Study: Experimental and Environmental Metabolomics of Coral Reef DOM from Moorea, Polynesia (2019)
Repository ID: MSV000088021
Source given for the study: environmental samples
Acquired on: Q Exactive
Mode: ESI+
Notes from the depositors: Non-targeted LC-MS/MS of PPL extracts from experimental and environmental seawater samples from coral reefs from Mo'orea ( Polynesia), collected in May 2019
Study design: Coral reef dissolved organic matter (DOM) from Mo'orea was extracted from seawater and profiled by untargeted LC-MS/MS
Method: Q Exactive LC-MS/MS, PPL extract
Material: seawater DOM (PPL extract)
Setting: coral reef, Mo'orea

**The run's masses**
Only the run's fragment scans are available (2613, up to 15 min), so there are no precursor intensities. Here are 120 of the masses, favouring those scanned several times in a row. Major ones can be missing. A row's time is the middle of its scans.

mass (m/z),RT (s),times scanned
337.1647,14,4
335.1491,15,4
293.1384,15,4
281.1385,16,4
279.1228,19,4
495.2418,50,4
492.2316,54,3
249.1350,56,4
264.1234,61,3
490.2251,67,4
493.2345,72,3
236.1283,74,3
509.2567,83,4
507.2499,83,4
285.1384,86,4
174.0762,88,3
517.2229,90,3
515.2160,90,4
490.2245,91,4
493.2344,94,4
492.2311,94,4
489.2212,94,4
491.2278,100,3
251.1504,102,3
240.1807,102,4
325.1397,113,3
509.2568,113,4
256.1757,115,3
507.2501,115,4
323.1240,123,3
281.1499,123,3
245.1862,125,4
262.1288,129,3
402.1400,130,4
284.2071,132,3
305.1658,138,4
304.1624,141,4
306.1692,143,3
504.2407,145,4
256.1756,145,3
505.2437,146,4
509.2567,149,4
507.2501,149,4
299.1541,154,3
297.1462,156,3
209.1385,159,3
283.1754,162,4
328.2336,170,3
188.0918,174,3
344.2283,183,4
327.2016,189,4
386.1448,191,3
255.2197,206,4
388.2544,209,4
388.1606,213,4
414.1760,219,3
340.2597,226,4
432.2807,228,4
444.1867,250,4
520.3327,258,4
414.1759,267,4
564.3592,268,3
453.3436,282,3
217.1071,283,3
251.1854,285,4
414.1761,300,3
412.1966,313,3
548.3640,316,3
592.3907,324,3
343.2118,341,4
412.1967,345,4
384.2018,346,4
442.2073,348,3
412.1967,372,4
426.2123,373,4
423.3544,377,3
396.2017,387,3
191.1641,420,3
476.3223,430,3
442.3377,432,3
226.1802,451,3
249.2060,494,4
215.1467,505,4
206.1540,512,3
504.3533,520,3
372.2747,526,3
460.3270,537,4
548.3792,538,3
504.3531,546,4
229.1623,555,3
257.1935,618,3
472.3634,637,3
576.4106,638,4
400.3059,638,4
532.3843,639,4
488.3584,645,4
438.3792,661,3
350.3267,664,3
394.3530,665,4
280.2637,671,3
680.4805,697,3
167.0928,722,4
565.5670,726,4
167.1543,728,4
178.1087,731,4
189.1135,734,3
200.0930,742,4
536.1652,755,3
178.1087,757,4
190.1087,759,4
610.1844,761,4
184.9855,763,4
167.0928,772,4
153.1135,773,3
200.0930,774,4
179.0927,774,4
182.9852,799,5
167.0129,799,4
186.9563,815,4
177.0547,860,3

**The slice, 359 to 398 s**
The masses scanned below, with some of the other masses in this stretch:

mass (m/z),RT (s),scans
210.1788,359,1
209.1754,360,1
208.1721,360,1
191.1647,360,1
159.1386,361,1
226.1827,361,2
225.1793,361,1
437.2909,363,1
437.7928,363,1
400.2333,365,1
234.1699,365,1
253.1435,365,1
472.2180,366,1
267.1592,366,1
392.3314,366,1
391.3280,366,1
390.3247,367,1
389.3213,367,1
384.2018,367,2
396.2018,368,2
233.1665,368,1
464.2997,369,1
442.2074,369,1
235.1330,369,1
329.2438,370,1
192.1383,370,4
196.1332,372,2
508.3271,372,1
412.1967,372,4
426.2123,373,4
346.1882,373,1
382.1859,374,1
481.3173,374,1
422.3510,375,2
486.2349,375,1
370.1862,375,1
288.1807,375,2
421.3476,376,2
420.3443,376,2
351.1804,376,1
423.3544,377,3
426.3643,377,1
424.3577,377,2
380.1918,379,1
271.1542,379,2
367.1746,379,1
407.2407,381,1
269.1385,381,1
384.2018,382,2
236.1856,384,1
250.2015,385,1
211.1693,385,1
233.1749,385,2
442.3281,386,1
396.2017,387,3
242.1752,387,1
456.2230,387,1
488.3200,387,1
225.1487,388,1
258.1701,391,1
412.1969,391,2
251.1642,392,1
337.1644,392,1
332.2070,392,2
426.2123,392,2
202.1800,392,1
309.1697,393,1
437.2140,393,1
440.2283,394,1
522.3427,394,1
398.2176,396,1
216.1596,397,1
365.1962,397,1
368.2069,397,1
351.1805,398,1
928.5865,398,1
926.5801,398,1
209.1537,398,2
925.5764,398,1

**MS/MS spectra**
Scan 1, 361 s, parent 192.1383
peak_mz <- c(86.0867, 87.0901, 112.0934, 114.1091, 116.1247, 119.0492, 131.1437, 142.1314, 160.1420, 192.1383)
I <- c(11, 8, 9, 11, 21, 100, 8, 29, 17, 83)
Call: Composition C12H18NO+; not identified further. Confidence 0.99.
Peak formulas, by exact mass: 119.0492 C8H7O+; 192.1383 C12H18NO+ (precursor)

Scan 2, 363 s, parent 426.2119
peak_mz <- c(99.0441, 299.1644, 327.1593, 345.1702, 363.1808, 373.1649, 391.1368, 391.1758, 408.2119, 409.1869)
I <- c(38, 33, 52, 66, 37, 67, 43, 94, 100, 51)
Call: Composition C21H32NO8+; not identified further. Confidence 1.00.
Peak formulas, by exact mass: 99.0441 C5H7O2+; 299.1644 C19H23O3+; 327.1593 C20H23O4+; 345.1702 C20H25O5+; 363.1808 C20H27O6+; 373.1649 C21H25O6+; 391.1758 C21H27O7+; 409.1869 C21H29O8+

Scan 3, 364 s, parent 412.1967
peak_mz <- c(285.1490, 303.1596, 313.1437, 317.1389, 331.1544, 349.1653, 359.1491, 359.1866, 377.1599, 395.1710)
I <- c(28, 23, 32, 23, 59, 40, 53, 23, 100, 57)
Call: C20H30NO8+; most likely C20H26O8 as [M+NH4]+. No structure assigned. Confidence 0.98.
Peak formulas, by exact mass: 285.1490 C18H21O3+; 303.1596 C18H23O4+; 313.1437 C19H21O4+; 317.1389 C18H21O5+; 331.1544 C19H23O5+; 349.1653 C19H25O6+; 359.1491 C20H23O6+; 377.1599 C20H25O7+; 395.1710 C20H27O8+

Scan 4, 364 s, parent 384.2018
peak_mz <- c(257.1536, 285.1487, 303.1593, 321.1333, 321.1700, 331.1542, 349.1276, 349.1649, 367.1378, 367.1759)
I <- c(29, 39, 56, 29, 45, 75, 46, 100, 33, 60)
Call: C19H30NO7+; most likely C19H26O7 as [M+NH4]+. No structure assigned. Confidence 0.99.
Peak formulas, by exact mass: 257.1536 C17H21O2+; 285.1487 C18H21O3+; 303.1593 C18H23O4+; 321.1333 C17H21O6+; 321.1700 C18H25O5+; 331.1542 C19H23O5+; 349.1649 C19H25O6+; 367.1759 C19H27O7+

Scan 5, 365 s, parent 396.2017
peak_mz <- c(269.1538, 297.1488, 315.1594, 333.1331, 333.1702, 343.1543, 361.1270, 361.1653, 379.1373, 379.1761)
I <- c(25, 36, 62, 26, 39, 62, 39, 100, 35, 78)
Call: C20H30NO7+; most likely C20H26O7 as [M+NH4]+. No structure assigned. Confidence 0.98.
Peak formulas, by exact mass: 269.1538 C18H21O2+; 297.1488 C19H21O3+; 315.1594 C19H23O4+; 333.1331 C18H21O6+; 333.1702 C19H25O5+; 343.1543 C20H23O5+; 361.1653 C20H25O6+; 379.1761 C20H27O7+

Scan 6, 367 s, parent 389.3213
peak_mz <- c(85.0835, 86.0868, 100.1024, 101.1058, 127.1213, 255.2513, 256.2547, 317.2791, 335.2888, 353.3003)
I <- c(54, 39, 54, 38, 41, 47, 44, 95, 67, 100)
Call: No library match. No formula scored well. Precursor loses 2 H2O to 353.3003, 3 H2O to 335.2888.

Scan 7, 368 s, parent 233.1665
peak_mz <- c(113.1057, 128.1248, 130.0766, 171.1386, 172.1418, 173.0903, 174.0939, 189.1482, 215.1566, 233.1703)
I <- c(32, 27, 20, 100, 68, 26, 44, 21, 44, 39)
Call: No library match. No formula scored well. Precursor loses H2O to 215.1566, C3H9N to 174.0939.

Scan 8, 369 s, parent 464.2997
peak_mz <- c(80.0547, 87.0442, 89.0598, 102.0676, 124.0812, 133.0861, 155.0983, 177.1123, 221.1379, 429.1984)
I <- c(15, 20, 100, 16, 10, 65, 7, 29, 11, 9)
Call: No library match. Formula candidates: C26H42NO6+, score 0.10. Fragments with one fitting formula: 133.0861 C6H13O3+, 89.0598 C4H9O2+, 87.0442 C4H7O2+.

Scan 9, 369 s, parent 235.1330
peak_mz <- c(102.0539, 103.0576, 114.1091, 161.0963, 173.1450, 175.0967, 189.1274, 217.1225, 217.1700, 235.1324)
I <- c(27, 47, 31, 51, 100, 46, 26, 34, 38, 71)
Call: C14H19O3+; most likely C14H18O3 as [M+H]+. No structure assigned. Some main peaks are unassigned, so the spectrum may be mixed.

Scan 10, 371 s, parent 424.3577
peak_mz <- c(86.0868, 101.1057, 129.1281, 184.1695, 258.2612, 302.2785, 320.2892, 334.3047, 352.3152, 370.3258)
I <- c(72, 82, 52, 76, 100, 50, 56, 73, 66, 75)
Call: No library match. No formula scored well. Precursor loses 3 H2O to 370.3258.

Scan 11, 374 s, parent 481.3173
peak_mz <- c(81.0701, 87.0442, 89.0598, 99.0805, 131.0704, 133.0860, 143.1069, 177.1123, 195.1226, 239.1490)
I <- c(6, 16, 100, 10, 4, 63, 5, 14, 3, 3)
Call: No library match. Formula candidates: C27H45O7+, score 0.29. Fragments with one fitting formula: 143.1069 C8H15O2+, 133.0860 C6H13O3+, 99.0805 C6H11O+, 89.0598 C4H9O2+, 87.0442 C4H7O2+, 81.0701 C6H9+.

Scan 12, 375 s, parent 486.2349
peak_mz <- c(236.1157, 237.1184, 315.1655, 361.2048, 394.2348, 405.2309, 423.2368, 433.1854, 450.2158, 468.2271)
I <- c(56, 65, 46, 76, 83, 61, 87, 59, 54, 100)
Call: Best ion formula, uncertain: C23H36NO10+. This scan alone may not settle the call.

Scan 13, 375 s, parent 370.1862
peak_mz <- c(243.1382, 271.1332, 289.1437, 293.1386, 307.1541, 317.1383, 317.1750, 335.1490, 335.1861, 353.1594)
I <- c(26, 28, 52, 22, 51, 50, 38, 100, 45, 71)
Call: C18H28NO7+; most likely C18H24O7 as [M+NH4]+. No structure assigned. Confidence 0.99.
Peak formulas, by exact mass: 243.1382 C16H19O2+; 271.1332 C17H19O3+; 289.1437 C17H21O4+; 293.1386 C16H21O5+; 307.1541 C17H23O5+; 317.1383 C18H21O5+; 335.1490 C18H23O6+; 353.1594 C18H25O7+

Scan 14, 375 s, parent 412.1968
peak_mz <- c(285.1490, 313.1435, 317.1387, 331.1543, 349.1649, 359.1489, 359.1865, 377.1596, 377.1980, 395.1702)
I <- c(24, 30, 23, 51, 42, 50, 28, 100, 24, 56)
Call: C20H30NO8+; most likely C20H26O8 as [M+NH4]+. No structure assigned. Confidence 0.96.
Peak formulas, by exact mass: 285.1490 C18H21O3+; 313.1435 C19H21O4+; 317.1387 C18H21O5+; 331.1543 C19H23O5+; 349.1649 C19H25O6+; 359.1489 C20H23O6+; 377.1596 C20H25O7+; 395.1702 C20H27O8+

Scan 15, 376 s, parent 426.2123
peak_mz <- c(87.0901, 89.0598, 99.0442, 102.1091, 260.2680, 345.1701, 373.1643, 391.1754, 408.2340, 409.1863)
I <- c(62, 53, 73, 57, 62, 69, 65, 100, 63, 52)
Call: Composition C21H32NO8+; not identified further. Confidence 0.96.
Peak formulas, by exact mass: 89.0598 C4H9O2+; 99.0442 C5H7O2+; 345.1701 C20H25O5+; 373.1643 C21H25O6+; 391.1754 C21H27O7+; 409.1863 C21H29O8+

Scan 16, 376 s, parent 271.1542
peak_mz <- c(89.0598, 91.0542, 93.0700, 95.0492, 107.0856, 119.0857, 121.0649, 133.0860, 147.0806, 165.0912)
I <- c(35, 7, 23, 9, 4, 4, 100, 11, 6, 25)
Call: Composition C14H23O5+; not identified further. Confidence 1.00. Class: Phenol ethers.
Peak formulas, by exact mass: 89.0598 C4H9O2+; 91.0542 C7H7+; 93.0700 C7H9+; 95.0492 C6H7O+; 107.0856 C8H11+; 119.0857 C9H11+; 121.0649 C8H9O+; 133.0860 C6H13O3+; 147.0806 C10H11O+; 165.0912 C10H13O2+

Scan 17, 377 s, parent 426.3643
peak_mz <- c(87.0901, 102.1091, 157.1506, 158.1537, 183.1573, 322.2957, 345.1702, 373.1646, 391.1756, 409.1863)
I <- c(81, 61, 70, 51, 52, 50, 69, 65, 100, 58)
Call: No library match. No formula scored well. Fragments with one fitting formula: 158.1537 C9H20NO+.

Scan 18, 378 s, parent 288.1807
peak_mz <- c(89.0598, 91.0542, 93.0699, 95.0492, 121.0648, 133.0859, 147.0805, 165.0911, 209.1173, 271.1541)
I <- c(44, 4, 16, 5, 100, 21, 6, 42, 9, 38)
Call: Likely 2-[2-[2-(2-phenoxyethoxy)ethoxy]ethoxy]ethanol, OCCOCCOCCOCCOc1ccccc1 (C14H22O5, [M+NH4]+). Confidence 0.75. Class: Phenol ethers.
Peak formulas, by exact mass: 89.0598 C4H9O2+ (piece *CCOCCO); 93.0699 C7H9+; 95.0492 C6H7O+ (piece *Oc1ccccc1); 121.0648 C8H9O+ (piece *CCOc1ccccc1); 133.0859 C6H13O3+ (piece *CCOCCOCCO); 147.0805 C10H11O+; 209.1173 C12H17O3+ (piece *CCOCCOCCOc1ccccc1); 271.1541 C14H23O5+
Chance of each structure for C14H22O5 [M+NH4]+: 2-[2-[2-(2-phenoxyethoxy)ethoxy]ethoxy]ethanol, OCCOCCOCCOCCOc1ccccc1 (0.75); other (0.25)

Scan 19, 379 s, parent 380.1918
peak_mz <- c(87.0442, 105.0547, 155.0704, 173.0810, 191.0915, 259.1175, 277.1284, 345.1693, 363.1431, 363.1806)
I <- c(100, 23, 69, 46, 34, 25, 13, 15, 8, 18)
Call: Tentatively CC(O)CC(=O)OC(C)CC(=O)OC(C)CC(=O)OC(C)CC(=O)O (C16H26O9, [M+NH4]+). Confidence 0.70.
Peak formulas, by exact mass: 87.0442 C4H7O2+; 105.0547 C4H9O3+; 155.0704 C8H11O3+; 173.0810 C8H13O4+; 191.0915 C8H15O5+; 259.1175 C12H19O6+; 277.1284 C12H21O7+
Chance of each structure for C16H26O9 [M+NH4]+: CC(O)CC(=O)OC(C)CC(=O)OC(C)CC(=O)OC(C)CC(=O)O (0.70); other (0.30)

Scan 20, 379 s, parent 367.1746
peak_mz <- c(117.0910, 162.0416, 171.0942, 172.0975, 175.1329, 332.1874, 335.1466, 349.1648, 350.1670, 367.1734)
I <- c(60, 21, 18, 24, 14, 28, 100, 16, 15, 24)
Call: Composition C19H27O7+; not identified further. This scan alone may not settle the call.

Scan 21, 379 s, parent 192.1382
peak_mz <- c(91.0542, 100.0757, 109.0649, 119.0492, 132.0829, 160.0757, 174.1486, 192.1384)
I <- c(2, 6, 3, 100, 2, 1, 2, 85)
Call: Composition C12H18NO+; not identified further. Confidence 1.00. Class: Benzene and substituted derivatives.
Peak formulas, by exact mass: 100.0757 C5H10NO+; 119.0492 C8H7O+; 192.1384 C12H18NO+ (precursor)

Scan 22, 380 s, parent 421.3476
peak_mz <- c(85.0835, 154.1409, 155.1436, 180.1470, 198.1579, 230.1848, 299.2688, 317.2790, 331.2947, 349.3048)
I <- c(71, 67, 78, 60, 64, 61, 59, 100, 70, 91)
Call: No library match. No formula scored well. Fragments with one fitting formula: 155.1436 C10H19O+.

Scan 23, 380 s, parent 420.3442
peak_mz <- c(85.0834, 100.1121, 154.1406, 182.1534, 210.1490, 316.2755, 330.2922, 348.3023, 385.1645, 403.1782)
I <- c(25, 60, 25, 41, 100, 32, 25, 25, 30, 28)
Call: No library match. No formula scored well. Fragments with one fitting formula: 100.1121 C6H14N+.

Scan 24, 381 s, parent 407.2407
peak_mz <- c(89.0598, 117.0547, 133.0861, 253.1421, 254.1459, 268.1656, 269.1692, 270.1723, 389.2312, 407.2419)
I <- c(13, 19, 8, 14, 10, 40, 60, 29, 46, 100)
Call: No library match. No formula scored well. Precursor loses H2O to 389.2312. Fragments with one fitting formula: 133.0861 C6H13O3+, 117.0547 C5H9O3+, 89.0598 C4H9O2+.

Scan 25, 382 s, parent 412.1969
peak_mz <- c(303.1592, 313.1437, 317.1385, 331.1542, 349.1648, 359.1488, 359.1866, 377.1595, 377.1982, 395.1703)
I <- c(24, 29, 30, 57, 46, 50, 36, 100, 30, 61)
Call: C20H30NO8+; most likely C20H26O8 as [M+NH4]+. No structure assigned. Confidence 0.96.
Peak formulas, by exact mass: 303.1592 C18H23O4+; 313.1437 C19H21O4+; 317.1385 C18H21O5+; 331.1542 C19H23O5+; 349.1648 C19H25O6+; 359.1488 C20H23O6+; 377.1595 C20H25O7+; 395.1703 C20H27O8+

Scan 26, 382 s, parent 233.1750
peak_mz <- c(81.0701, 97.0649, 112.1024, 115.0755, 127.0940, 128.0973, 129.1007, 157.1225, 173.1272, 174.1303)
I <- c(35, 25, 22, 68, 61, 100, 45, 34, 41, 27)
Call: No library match. No formula scored well. Fragments with one fitting formula: 157.1225 C9H17O2+, 115.0755 C6H11O2+.

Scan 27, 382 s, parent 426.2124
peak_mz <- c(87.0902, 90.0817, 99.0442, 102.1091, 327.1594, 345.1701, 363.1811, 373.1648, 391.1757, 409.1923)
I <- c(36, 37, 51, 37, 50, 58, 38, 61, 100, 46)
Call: Composition C21H32NO8+; not identified further. Confidence 0.97.
Peak formulas, by exact mass: 99.0442 C5H7O2+; 327.1594 C20H23O4+; 345.1701 C20H25O5+; 363.1811 C20H27O6+; 373.1648 C21H25O6+; 391.1757 C21H27O7+

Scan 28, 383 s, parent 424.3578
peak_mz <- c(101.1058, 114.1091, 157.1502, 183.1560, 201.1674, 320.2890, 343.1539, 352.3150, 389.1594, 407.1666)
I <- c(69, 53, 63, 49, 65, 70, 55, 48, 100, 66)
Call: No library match. No formula scored well.

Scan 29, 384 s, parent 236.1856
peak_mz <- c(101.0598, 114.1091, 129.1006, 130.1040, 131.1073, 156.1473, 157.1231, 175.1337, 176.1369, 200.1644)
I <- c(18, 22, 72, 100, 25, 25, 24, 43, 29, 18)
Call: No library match. No formula scored well. Precursor loses 2 H2O to 200.1644.

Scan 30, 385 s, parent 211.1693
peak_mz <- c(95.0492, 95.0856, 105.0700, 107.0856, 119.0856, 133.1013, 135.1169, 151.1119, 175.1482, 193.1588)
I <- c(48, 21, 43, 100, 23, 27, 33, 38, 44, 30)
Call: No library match. No formula scored well. Precursor loses H2O to 193.1588, 2 H2O to 175.1482. Fragments with one fitting formula: 151.1119 C10H15O+, 135.1169 C10H15+, 107.0856 C8H11+, 95.0856 C7H11+, 95.0492 C6H7O+.

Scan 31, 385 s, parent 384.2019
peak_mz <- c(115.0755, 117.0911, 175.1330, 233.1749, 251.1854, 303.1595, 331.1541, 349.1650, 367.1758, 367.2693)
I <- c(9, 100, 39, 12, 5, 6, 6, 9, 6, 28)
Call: C19H30NO7+; most likely C19H26O7 as [M+NH4]+. No structure assigned. Confidence 0.90.
Peak formulas, by exact mass: 115.0755 C6H11O2+; 117.0911 C6H13O2+; 175.1330 C9H19O3+; 233.1749 C12H25O4+; 303.1595 C18H23O4+; 331.1541 C19H23O5+; 349.1650 C19H25O6+; 367.1758 C19H27O7+

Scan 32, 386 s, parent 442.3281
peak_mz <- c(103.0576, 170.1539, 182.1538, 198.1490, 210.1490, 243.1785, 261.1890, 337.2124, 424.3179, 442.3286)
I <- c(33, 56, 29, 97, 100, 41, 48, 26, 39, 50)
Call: C23H44N3O5+; most likely C23H43N3O5 as [M+H]+. No structure assigned. Confidence 0.87.
Peak formulas, by exact mass: 170.1539 C10H20NO+; 182.1538 C11H20NO+; 198.1490 C11H20NO2+; 210.1490 C12H20NO2+; 424.3179 C23H42N3O4+; 442.3286 C23H44N3O5+ (precursor)

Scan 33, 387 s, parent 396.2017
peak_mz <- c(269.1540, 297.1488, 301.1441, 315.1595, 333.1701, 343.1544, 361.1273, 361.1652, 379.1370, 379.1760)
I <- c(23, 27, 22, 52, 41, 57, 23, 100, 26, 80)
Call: C20H30NO7+; most likely C20H26O7 as [M+NH4]+. No structure assigned. Confidence 0.98.
Peak formulas, by exact mass: 269.1540 C18H21O2+; 297.1488 C19H21O3+; 301.1441 C18H21O4+; 315.1595 C19H23O4+; 333.1701 C19H25O5+; 343.1544 C20H23O5+; 361.1652 C20H25O6+; 379.1760 C20H27O7+

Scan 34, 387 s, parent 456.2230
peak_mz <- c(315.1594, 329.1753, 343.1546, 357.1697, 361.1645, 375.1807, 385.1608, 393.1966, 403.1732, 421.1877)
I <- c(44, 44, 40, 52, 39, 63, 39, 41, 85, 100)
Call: C22H34NO9+; most likely C22H30O9 as [M+NH4]+. No structure assigned. Confidence 0.96.
Peak formulas, by exact mass: 315.1594 C19H23O4+; 329.1753 C20H25O4+; 343.1546 C20H23O5+; 357.1697 C21H25O5+; 361.1645 C20H25O6+; 375.1807 C21H27O6+

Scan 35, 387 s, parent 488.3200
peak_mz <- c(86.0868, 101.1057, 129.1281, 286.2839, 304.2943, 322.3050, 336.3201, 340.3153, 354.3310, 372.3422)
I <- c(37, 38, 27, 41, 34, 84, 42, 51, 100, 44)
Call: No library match. No formula scored well.

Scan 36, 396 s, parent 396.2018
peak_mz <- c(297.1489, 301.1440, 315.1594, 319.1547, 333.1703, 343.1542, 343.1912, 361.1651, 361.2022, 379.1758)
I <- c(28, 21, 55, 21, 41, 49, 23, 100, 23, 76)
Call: C20H30NO7+; most likely C20H26O7 as [M+NH4]+. No structure assigned. Confidence 0.98.
Peak formulas, by exact mass: 297.1489 C19H21O3+; 301.1440 C18H21O4+; 315.1594 C19H23O4+; 319.1547 C18H23O5+; 333.1703 C19H25O5+; 343.1542 C20H23O5+; 361.1651 C20H25O6+; 379.1758 C20H27O7+

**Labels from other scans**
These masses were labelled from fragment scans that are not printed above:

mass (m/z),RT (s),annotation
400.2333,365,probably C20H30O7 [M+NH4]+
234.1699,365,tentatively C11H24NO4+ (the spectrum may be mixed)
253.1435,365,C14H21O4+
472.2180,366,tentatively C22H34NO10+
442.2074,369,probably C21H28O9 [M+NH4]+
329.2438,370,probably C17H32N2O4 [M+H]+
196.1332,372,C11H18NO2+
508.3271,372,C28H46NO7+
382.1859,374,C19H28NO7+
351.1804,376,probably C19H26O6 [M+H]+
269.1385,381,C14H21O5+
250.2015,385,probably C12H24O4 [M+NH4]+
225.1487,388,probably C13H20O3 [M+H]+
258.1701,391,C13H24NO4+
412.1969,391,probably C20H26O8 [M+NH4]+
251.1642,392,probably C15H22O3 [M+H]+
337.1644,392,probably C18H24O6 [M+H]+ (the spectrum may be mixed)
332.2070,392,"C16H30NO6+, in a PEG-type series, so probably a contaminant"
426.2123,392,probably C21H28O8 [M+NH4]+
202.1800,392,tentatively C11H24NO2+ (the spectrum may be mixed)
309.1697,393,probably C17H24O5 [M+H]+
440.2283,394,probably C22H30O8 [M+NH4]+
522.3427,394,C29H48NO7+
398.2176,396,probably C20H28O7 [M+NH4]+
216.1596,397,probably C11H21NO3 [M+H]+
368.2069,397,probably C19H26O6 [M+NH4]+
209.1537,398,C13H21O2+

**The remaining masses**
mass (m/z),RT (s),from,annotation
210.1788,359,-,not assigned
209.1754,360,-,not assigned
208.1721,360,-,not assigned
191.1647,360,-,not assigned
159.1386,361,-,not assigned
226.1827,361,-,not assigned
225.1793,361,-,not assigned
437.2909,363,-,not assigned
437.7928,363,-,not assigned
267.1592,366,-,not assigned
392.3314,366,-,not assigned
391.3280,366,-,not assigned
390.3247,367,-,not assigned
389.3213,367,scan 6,not assigned
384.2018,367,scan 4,probably C19H26O7 [M+NH4]+
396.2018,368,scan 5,probably C20H26O7 [M+NH4]+
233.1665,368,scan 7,not assigned
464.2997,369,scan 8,not assigned
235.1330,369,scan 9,probably C14H18O3 [M+H]+ (the spectrum may be mixed)
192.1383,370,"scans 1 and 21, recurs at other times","C12H18NO+ (perhaps background, or a peak's tail)"
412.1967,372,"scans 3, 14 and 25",probably C20H26O8 [M+NH4]+
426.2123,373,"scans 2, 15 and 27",C21H32NO8+
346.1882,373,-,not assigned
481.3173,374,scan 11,not assigned
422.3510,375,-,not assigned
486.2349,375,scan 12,tentatively C23H36NO10+
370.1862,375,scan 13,probably C18H24O7 [M+NH4]+
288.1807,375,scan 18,"likely 2-[2-[2-(2-phenoxyethoxy)ethoxy]ethoxy]ethanol, C14H22O5 [M+NH4]+, usually a lab contaminant"
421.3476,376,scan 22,not assigned
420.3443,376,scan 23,not assigned
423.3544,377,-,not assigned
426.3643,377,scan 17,not assigned
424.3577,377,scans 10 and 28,not assigned
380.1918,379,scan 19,"tentatively CC(O)CC(=O)OC(C)CC(=O)OC(C)CC(=O)OC(C)CC(=O)O, C16H26O9 [M+NH4]+"
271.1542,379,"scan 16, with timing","probably [M+H]+ of the molecule that gives 288.1807 (C14H22O5), usually a lab contaminant"
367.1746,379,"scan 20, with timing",probably [M+H]+ of the molecule that gives 384.2018 (C19H26O7)
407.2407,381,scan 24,not assigned
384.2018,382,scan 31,probably C19H26O7 [M+NH4]+
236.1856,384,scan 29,not assigned
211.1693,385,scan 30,not assigned
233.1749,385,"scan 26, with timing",probably [M+H]+ of the molecule that gives 250.2015 (C12H24O4)
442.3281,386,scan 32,probably C23H43N3O5 [M+H]+
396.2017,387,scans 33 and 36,probably C20H26O7 [M+NH4]+
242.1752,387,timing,probably [M+NH4]+ of the molecule that gives 225.1487 (C13H20O3)
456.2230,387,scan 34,probably C22H30O9 [M+NH4]+
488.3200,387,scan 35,not assigned
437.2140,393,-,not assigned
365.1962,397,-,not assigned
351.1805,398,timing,probably [M+H]+ of the molecule that gives 368.2069 (C19H26O6)
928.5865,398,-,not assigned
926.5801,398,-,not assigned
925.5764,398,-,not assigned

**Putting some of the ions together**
- At 375 s, 2 masses probably come from one molecule, likely 2-[2-[2-(2-phenoxyethoxy)ethoxy]ethoxy]ethanol (C14H22O5), usually a lab contaminant: 288.1807 [M+NH4]+ and 271.1542 [M+H]+.
- At 382 s, 2 masses probably come from one molecule, C19H26O7: 384.2018 [M+NH4]+ and 367.1746 [M+H]+.
- At 385 s, 2 masses probably come from one molecule, C12H24O4: 250.2015 [M+NH4]+ and 233.1749 [M+H]+.
- At 388 s, 2 masses probably come from one molecule, C13H20O3: 225.1487 [M+H]+ and 242.1752 [M+NH4]+.
- At 397 s, 2 masses probably come from one molecule, C19H26O6: 368.2069 [M+NH4]+ and 351.1805 [M+H]+.